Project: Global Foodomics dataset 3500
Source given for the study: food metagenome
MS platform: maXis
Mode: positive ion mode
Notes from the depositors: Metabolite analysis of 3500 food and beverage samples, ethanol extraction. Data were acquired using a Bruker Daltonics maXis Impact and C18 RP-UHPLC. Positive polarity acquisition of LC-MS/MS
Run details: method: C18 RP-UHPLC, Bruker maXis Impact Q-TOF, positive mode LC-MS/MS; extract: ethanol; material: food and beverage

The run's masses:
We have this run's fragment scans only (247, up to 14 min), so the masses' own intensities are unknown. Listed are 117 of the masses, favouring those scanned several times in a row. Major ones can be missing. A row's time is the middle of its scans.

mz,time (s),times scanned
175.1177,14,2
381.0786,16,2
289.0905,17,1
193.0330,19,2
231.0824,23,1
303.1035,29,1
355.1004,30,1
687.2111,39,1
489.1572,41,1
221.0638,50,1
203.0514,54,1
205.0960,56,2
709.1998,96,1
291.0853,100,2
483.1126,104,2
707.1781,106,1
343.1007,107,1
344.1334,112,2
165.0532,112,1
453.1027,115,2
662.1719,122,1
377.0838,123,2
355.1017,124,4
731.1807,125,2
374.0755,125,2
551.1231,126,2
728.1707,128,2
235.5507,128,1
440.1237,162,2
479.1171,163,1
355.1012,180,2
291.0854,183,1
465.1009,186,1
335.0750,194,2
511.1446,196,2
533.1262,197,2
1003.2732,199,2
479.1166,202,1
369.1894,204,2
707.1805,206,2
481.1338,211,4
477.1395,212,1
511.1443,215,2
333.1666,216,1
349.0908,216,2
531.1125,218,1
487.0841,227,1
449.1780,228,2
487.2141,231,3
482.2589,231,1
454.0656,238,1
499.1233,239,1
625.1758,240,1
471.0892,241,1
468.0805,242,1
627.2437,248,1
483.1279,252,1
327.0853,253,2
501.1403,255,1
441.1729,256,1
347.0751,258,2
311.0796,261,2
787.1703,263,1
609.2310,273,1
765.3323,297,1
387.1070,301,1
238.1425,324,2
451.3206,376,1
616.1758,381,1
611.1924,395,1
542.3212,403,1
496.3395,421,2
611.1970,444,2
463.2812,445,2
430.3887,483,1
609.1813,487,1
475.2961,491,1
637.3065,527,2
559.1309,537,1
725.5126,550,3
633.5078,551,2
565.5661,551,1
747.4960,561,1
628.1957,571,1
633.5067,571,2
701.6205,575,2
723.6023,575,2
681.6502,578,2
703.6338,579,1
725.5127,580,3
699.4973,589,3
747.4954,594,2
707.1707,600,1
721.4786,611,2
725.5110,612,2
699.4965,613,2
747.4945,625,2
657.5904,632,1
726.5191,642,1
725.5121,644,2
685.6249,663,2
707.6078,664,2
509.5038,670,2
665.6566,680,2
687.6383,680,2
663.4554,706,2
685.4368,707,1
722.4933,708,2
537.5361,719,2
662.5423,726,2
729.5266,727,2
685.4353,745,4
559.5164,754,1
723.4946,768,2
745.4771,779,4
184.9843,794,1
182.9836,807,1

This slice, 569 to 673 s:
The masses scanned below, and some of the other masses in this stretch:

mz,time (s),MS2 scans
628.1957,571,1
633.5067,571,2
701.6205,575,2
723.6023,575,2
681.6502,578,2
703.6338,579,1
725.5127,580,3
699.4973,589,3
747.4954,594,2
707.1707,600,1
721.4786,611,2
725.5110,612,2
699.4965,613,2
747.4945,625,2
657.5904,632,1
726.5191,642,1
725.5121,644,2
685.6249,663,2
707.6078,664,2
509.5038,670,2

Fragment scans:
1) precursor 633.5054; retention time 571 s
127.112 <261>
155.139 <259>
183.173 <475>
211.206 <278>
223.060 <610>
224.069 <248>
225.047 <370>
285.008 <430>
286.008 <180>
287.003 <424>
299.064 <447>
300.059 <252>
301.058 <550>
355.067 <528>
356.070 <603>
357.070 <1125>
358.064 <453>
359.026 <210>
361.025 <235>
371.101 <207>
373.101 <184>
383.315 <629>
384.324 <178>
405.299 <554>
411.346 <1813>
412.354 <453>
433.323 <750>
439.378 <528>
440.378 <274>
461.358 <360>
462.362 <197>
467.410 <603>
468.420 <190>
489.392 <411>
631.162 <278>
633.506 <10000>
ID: Tentative composition C37H70NaO6+.

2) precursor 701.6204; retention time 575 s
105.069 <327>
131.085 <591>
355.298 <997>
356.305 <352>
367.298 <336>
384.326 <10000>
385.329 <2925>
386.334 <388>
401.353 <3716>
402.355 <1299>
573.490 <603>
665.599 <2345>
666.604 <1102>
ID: Tentative composition C44H81N2O4+. Class: Fatty Acyls.
Chance of each structure for C44H80N2O4 [M+H]+:
  CCCCCCC(O)CCCCCCCCCCC(=O)NCc1cccc(CNC(=O)CCCCCCCCCCC(O)CCCCCC)c1: 28%
  CCCCCCC(O)CCCCCCCCCCC(=O)NCc1ccc(CNC(=O)CCCCCCCCCCC(O)CCCCCC)cc1: 17%
  CCCCCCCC(O)CCCCCCCCCC(=O)NCc1cccc(CNC(=O)CCCCCCCCCC(O)CCCCCCC)c1: 3%
  not listed: 52%
Peak assignments:
  665.599 C44H77N2O2+ (loss of 2 H2O)
  401.353 C26H45N2O+
  384.326 C26H42NO+
  355.298 C25H39O+
  131.085 C10H11+

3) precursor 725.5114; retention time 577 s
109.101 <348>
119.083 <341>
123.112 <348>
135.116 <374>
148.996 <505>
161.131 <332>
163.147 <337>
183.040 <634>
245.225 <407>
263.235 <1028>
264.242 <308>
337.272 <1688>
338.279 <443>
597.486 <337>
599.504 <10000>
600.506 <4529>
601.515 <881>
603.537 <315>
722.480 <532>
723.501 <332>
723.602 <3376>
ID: C41H74O8P+; most likely C41H73O8P as [M+H]+. No structure assigned.
Peak assignments:
  601.515 C39H69O4+
  599.504 C39H67O4+
  337.272 C21H37O3+
  263.235 C18H31O+
  245.225 C18H29+
  183.040 C5H12O5P+

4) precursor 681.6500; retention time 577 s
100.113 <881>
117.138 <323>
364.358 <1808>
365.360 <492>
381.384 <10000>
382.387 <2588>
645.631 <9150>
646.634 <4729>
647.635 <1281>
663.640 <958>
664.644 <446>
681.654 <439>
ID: Tentatively CCCCCCC(O)CCCCCCCCCCC(=O)NCCCCCCNC(=O)CCCCCCCCCCC(O)CCCCCC or a related isomer (C42H84N2O4, [M+H]+). Class: Fatty Acyls.
Peak assignments:
  663.640 C42H83N2O3+ (loss of H2O)
  645.631 C42H81N2O2+ (loss of 2 H2O)
  381.384 C24H49N2O+
  364.358 C24H46NO+
  100.113 C6H14N+

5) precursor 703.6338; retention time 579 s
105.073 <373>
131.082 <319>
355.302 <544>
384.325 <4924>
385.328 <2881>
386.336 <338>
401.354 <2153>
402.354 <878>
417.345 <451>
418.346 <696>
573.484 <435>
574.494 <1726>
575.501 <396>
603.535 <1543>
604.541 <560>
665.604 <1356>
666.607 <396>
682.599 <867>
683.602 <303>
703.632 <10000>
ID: Comes out with scan 4, and the two masses fit one molecule, C42H84N2O4, as [M+H]+ there and [M+Na]+ here. Without that clue: Tentatively CCCCCCCCC=CCCCCCCCC(=O)OCC(CN1CCN(C)CC1)OC(=O)CCCCCCCC=CCCCCCCCC or a related isomer (C44H82N2O4, [M+H]+). A better scan would help confirm this.
Peak assignments:
  703.632 C44H83N2O4+ (precursor)
  575.501 C37H67O4+
  573.484 C37H65O4+
  417.345 C26H45N2O2+
  402.354 C23H48NO4+
  401.354 C26H45N2O+
  385.328 C23H45O4+
  384.325 C26H42NO+

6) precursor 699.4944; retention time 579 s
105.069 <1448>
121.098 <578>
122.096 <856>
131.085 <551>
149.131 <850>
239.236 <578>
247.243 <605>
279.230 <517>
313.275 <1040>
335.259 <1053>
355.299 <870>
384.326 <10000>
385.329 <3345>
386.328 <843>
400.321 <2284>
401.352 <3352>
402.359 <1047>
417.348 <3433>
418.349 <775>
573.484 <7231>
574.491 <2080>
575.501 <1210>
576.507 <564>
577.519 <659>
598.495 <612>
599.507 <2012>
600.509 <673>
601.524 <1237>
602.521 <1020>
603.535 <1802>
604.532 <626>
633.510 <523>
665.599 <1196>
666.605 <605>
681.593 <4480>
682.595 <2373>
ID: Tentative composition C39H72O8P+. Class: Glycerophospholipids.
Peak assignments:
  603.535 C39H71O4+ (loss of HO4P)
  599.507 C36H72O4P+ (loss of C3O4)
  577.519 C37H69O4+
  575.501 C37H67O4+
  573.484 C37H65O4+
  417.348 C24H50O3P+
  355.299 C25H39O+
  335.259 C21H35O3+
  313.275 C19H37O3+
  279.230 C18H31O2+
  239.236 C16H31O+
  149.131 C11H17+
  131.085 C10H11+
  105.069 C8H9+

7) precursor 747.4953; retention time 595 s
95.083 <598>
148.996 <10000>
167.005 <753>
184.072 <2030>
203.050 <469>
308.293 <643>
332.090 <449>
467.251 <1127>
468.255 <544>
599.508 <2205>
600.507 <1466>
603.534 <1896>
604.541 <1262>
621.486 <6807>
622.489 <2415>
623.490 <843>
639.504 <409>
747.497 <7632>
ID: C41H73NaO8P+; most likely C41H73O8P as [M+Na]+. No structure assigned. Class: Glycerophospholipids.
Peak assignments:
  747.497 C41H73NaO8P+ (precursor)
  148.996 C2H7NaO4P+

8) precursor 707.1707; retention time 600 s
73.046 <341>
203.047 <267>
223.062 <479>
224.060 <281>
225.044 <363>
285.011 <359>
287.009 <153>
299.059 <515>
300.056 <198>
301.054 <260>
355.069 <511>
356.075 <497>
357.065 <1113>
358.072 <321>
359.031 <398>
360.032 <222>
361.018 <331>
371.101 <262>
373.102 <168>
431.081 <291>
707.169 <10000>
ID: Reads as siloxane background ion. A better scan would help confirm this.

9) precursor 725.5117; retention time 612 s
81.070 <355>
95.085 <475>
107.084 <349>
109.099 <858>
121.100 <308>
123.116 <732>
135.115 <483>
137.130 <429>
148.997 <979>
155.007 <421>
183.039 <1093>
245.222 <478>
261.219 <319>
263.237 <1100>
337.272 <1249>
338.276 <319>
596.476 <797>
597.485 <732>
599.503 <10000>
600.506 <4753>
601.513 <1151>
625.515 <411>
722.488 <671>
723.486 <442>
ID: C41H74O8P+; most likely C41H73O8P as [M+H]+. No structure assigned.
Peak assignments:
  625.515 C41H69O4+
  601.513 C39H69O4+
  599.503 C39H67O4+
  337.272 C21H37O3+
  263.237 C18H31O+
  245.222 C18H29+
  183.039 C5H12O5P+
  137.130 C10H17+
  135.115 C10H15+
  123.116 C9H15+
  109.099 C8H13+
  95.085 C7H11+

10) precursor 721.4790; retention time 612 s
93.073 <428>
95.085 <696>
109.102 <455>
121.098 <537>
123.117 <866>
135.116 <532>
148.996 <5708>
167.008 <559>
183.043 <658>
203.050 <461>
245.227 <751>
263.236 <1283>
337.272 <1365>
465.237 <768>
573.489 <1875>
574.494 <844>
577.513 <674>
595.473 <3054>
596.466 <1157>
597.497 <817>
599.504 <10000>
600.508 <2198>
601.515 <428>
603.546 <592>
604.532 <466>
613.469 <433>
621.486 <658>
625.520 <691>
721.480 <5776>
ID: Tentative composition C39H71NaO8P+.

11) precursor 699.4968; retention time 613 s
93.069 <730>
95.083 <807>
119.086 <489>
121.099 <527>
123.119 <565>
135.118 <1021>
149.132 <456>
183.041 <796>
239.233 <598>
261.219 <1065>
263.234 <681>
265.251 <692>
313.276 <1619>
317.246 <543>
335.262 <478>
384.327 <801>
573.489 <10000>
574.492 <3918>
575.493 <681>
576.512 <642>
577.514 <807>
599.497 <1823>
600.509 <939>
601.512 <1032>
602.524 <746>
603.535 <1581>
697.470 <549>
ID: Tentatively CCC=CCC=CCC=CCCCCCCCC(=O)OC(COC(=O)CCCCCCCCCCCCCCC)COP(=O)(O)OCC or a related isomer (C39H71O8P, [M+H]+). Class: Glycerophospholipids.
Peak assignments:
  603.535 C39H71O4+ (loss of HO4P)
  601.512 C39H69O4+ (loss of H3PO4)
  599.497 C39H67O4+
  577.514 C37H69O4+
  573.489 C37H65O4+
  317.246 C21H33O2+
  265.251 C18H33O+
  263.234 C18H31O+
  261.219 C18H29O+
  239.233 C16H31O+
  149.132 C11H17+
  121.099 C9H13+
  119.086 C9H11+
  95.083 C7H11+
  93.069 C7H9+

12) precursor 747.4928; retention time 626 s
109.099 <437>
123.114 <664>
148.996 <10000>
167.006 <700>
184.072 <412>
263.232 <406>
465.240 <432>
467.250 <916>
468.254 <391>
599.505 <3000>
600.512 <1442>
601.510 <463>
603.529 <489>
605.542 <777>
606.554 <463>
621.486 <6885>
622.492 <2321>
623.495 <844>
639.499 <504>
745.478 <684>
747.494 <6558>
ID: Tentatively CCCCCC=CCC=CCCCCCCCC(=O)OCC(COP(=O)(O)OCC)OC(=O)CCCCCCCC=CCC=CCCCCC or a related isomer (C41H73O8P, [M+Na]+). Class: Glycerophospholipids.
Peak assignments:
  747.494 C41H73NaO8P+ (precursor)
  605.542 C39H73O4+
  167.006 C2H9NaO5P+
  148.996 C2H7NaO4P+

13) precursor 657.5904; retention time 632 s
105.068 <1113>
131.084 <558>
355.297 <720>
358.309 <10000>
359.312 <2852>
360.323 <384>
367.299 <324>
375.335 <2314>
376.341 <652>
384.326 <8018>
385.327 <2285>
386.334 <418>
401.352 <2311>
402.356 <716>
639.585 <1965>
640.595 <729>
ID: Tentative composition C42H77N2O3+.
Peak assignments:
  401.352 C26H45N2O+
  384.326 C26H42NO+
  375.335 C24H43N2O+
  358.309 C24H40NO+
  355.297 C25H39O+
  131.084 C10H11+
  105.068 C8H9+

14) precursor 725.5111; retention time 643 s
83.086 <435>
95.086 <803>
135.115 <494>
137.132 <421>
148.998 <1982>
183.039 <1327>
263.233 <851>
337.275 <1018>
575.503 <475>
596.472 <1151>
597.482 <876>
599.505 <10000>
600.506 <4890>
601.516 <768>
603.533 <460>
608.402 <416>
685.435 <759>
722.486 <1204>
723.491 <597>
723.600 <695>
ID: C41H74O8P+; most likely C41H73O8P as [M+H]+. No structure assigned.
Peak assignments:
  603.533 C39H71O4+
  601.516 C39H69O4+
  575.503 C37H67O4+
  337.275 C21H37O3+
  263.233 C18H31O+
  183.039 C5H12O5P+
  148.998 C4H6O4P+
  137.132 C10H17+
  135.115 C10H15+
  95.086 C7H11+
  83.086 C6H11+

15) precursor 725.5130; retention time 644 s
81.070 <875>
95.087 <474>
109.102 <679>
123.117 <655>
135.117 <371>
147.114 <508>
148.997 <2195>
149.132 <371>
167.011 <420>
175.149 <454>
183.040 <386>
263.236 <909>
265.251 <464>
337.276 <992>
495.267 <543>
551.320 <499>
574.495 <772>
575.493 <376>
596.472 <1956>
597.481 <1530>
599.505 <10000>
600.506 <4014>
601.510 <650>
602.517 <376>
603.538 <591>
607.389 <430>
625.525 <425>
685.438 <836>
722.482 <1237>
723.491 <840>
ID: C41H74O8P+; most likely C41H73O8P as [M+H]+. No structure assigned. Class: Glycerophospholipids.
Peak assignments:
  625.525 C38H74O4P+ (loss of C3O4)
  265.251 C18H33O+
  263.236 C18H31O+
  147.114 C11H15+
  123.117 C9H15+
  109.102 C8H13+
  81.070 C6H9+

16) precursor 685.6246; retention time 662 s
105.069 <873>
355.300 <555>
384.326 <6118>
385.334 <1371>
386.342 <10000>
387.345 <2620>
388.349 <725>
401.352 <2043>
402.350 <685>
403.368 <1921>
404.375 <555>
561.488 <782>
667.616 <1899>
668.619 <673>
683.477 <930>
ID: Tentative composition C44H81N2O3+.
Chance of each structure for C44H80N2O3 [M+H]+:
  CCCCCCCCCCCCCCCCCC(=O)NCc1cccc(CNC(=O)CCCCCCCCCCC(O)CCCCCC)c1: 26%
  not listed: 74%
Peak assignments:
  667.616 C44H79N2O2+ (loss of H2O)
  403.368 C26H47N2O+
  401.352 C26H45N2O+
  386.342 C26H44NO+
  384.326 C26H42NO+
  355.300 C25H39O+
  105.069 C8H9+

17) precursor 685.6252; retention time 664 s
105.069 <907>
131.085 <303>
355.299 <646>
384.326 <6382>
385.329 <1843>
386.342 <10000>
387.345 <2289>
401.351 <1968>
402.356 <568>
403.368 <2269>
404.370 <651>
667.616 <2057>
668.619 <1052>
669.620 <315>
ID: Tentative composition C44H81N2O3+.
Chance of each structure for C44H80N2O3 [M+H]+:
  CCCCCCCCCCCCCCCCCC(=O)NCc1cccc(CNC(=O)CCCCCCCCCCC(O)CCCCCC)c1: 26%
  not listed: 74%
Peak assignments:
  403.368 C26H47N2O+
  401.351 C26H45N2O+
  386.342 C26H44NO+
  384.326 C26H42NO+
  355.299 C25H39O+
  105.069 C8H9+

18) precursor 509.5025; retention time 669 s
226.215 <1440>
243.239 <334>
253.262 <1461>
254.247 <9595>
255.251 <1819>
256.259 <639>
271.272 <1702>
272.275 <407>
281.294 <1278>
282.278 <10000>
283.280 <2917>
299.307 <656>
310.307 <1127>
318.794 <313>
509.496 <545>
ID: Tentatively N-[2-(tetradecanoylamino)ethyl]hexadecanamide, CCCCCCCCCCCCCCCC(=O)NCCNC(=O)CCCCCCCCCCCCC or a related isomer (C32H64N2O2, [M+H]+). Class: Fatty Acyls.
Peak assignments:
  509.496 C32H65N2O2+ (precursor)
  310.307 C20H40NO+
  299.307 C18H39N2O+
  282.278 C18H36NO+
  281.294 C18H37N2+
  271.272 C16H35N2O+
  256.259 C16H34NO+
  254.247 C16H32NO+
  253.262 C16H33N2+
  226.215 C14H28NO+

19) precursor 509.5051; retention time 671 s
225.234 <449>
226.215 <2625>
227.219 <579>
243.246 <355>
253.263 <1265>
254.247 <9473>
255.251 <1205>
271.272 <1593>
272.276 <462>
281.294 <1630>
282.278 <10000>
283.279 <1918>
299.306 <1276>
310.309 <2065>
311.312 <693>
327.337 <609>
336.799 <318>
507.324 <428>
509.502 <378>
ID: Tentatively N-[2-(tetradecanoylamino)ethyl]hexadecanamide, CCCCCCCCCCCCCCCC(=O)NCCNC(=O)CCCCCCCCCCCCC or a related isomer (C32H64N2O2, [M+H]+). Class: Fatty Acyls.
Peak assignments:
  509.502 C32H65N2O2+ (precursor)
  327.337 C20H43N2O+
  310.309 C20H40NO+
  299.306 C18H39N2O+
  282.278 C18H36NO+
  281.294 C18H37N2+
  271.272 C16H35N2O+
  254.247 C16H32NO+
  253.263 C16H33N2+
  226.215 C14H28NO+

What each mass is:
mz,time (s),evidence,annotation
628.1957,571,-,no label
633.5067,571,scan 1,tentatively C37H70NaO6+
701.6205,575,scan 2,tentatively C44H81N2O4+
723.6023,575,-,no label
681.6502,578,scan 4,"tentatively CCCCCCC(O)CCCCCCCCCCC(=O)NCCCCCCNC(=O)CCCCCCCCCCC(O)CCCCCC or an isomer, C42H84N2O4 [M+H]+, usually a lab contaminant"
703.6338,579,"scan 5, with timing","tentatively CCCCCCCCC=CCCCCCCCC(=O)OCC(CN1CCN(C)CC1)OC(=O)CCCCCCCC=CCCCCCCCC or an isomer, C44H82N2O4 [M+H]+, though it may just be [M+Na]+ of the molecule that gives 681.6502 (C42H84N2O4), usually a lab contaminant"
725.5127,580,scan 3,probably C41H73O8P [M+H]+
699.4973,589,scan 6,tentatively C39H72O8P+
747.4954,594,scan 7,probably C41H73O8P [M+Na]+
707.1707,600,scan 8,probably a siloxane background ion
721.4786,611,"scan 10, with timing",probably [M+Na]+ of the molecule that gives 699.4965 (C39H71O8P)
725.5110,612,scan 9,probably C41H73O8P [M+H]+
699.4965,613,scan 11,"tentatively CCC=CCC=CCC=CCCCCCCCC(=O)OC(COC(=O)CCCCCCCCCCCCCCC)COP(=O)(O)OCC or an isomer, C39H71O8P [M+H]+"
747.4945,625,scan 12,"tentatively CCCCCC=CCC=CCCCCCCCC(=O)OCC(COP(=O)(O)OCC)OC(=O)CCCCCCCC=CCC=CCCCCC or an isomer, C41H73O8P [M+Na]+"
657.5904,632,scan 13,tentatively C42H77N2O3+
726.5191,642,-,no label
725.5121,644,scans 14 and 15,probably C41H73O8P [M+H]+
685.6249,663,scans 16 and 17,tentatively C44H81N2O3+
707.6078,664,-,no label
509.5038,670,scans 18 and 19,"tentatively N-[2-(tetradecanoylamino)ethyl]hexadecanamide or an isomer, C32H64N2O2 [M+H]+, usually a lab contaminant"

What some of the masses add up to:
- At 613 s, 2 masses probably come from one molecule, tentatively CCC=CCC=CCC=CCCCCCCCC(=O)OC(COC(=O)CCCCCCCCCCCCCCC)COP(=O)(O)OCC or an isomer (C39H71O8P): 699.4965 [M+H]+ and 721.4786 [M+Na]+.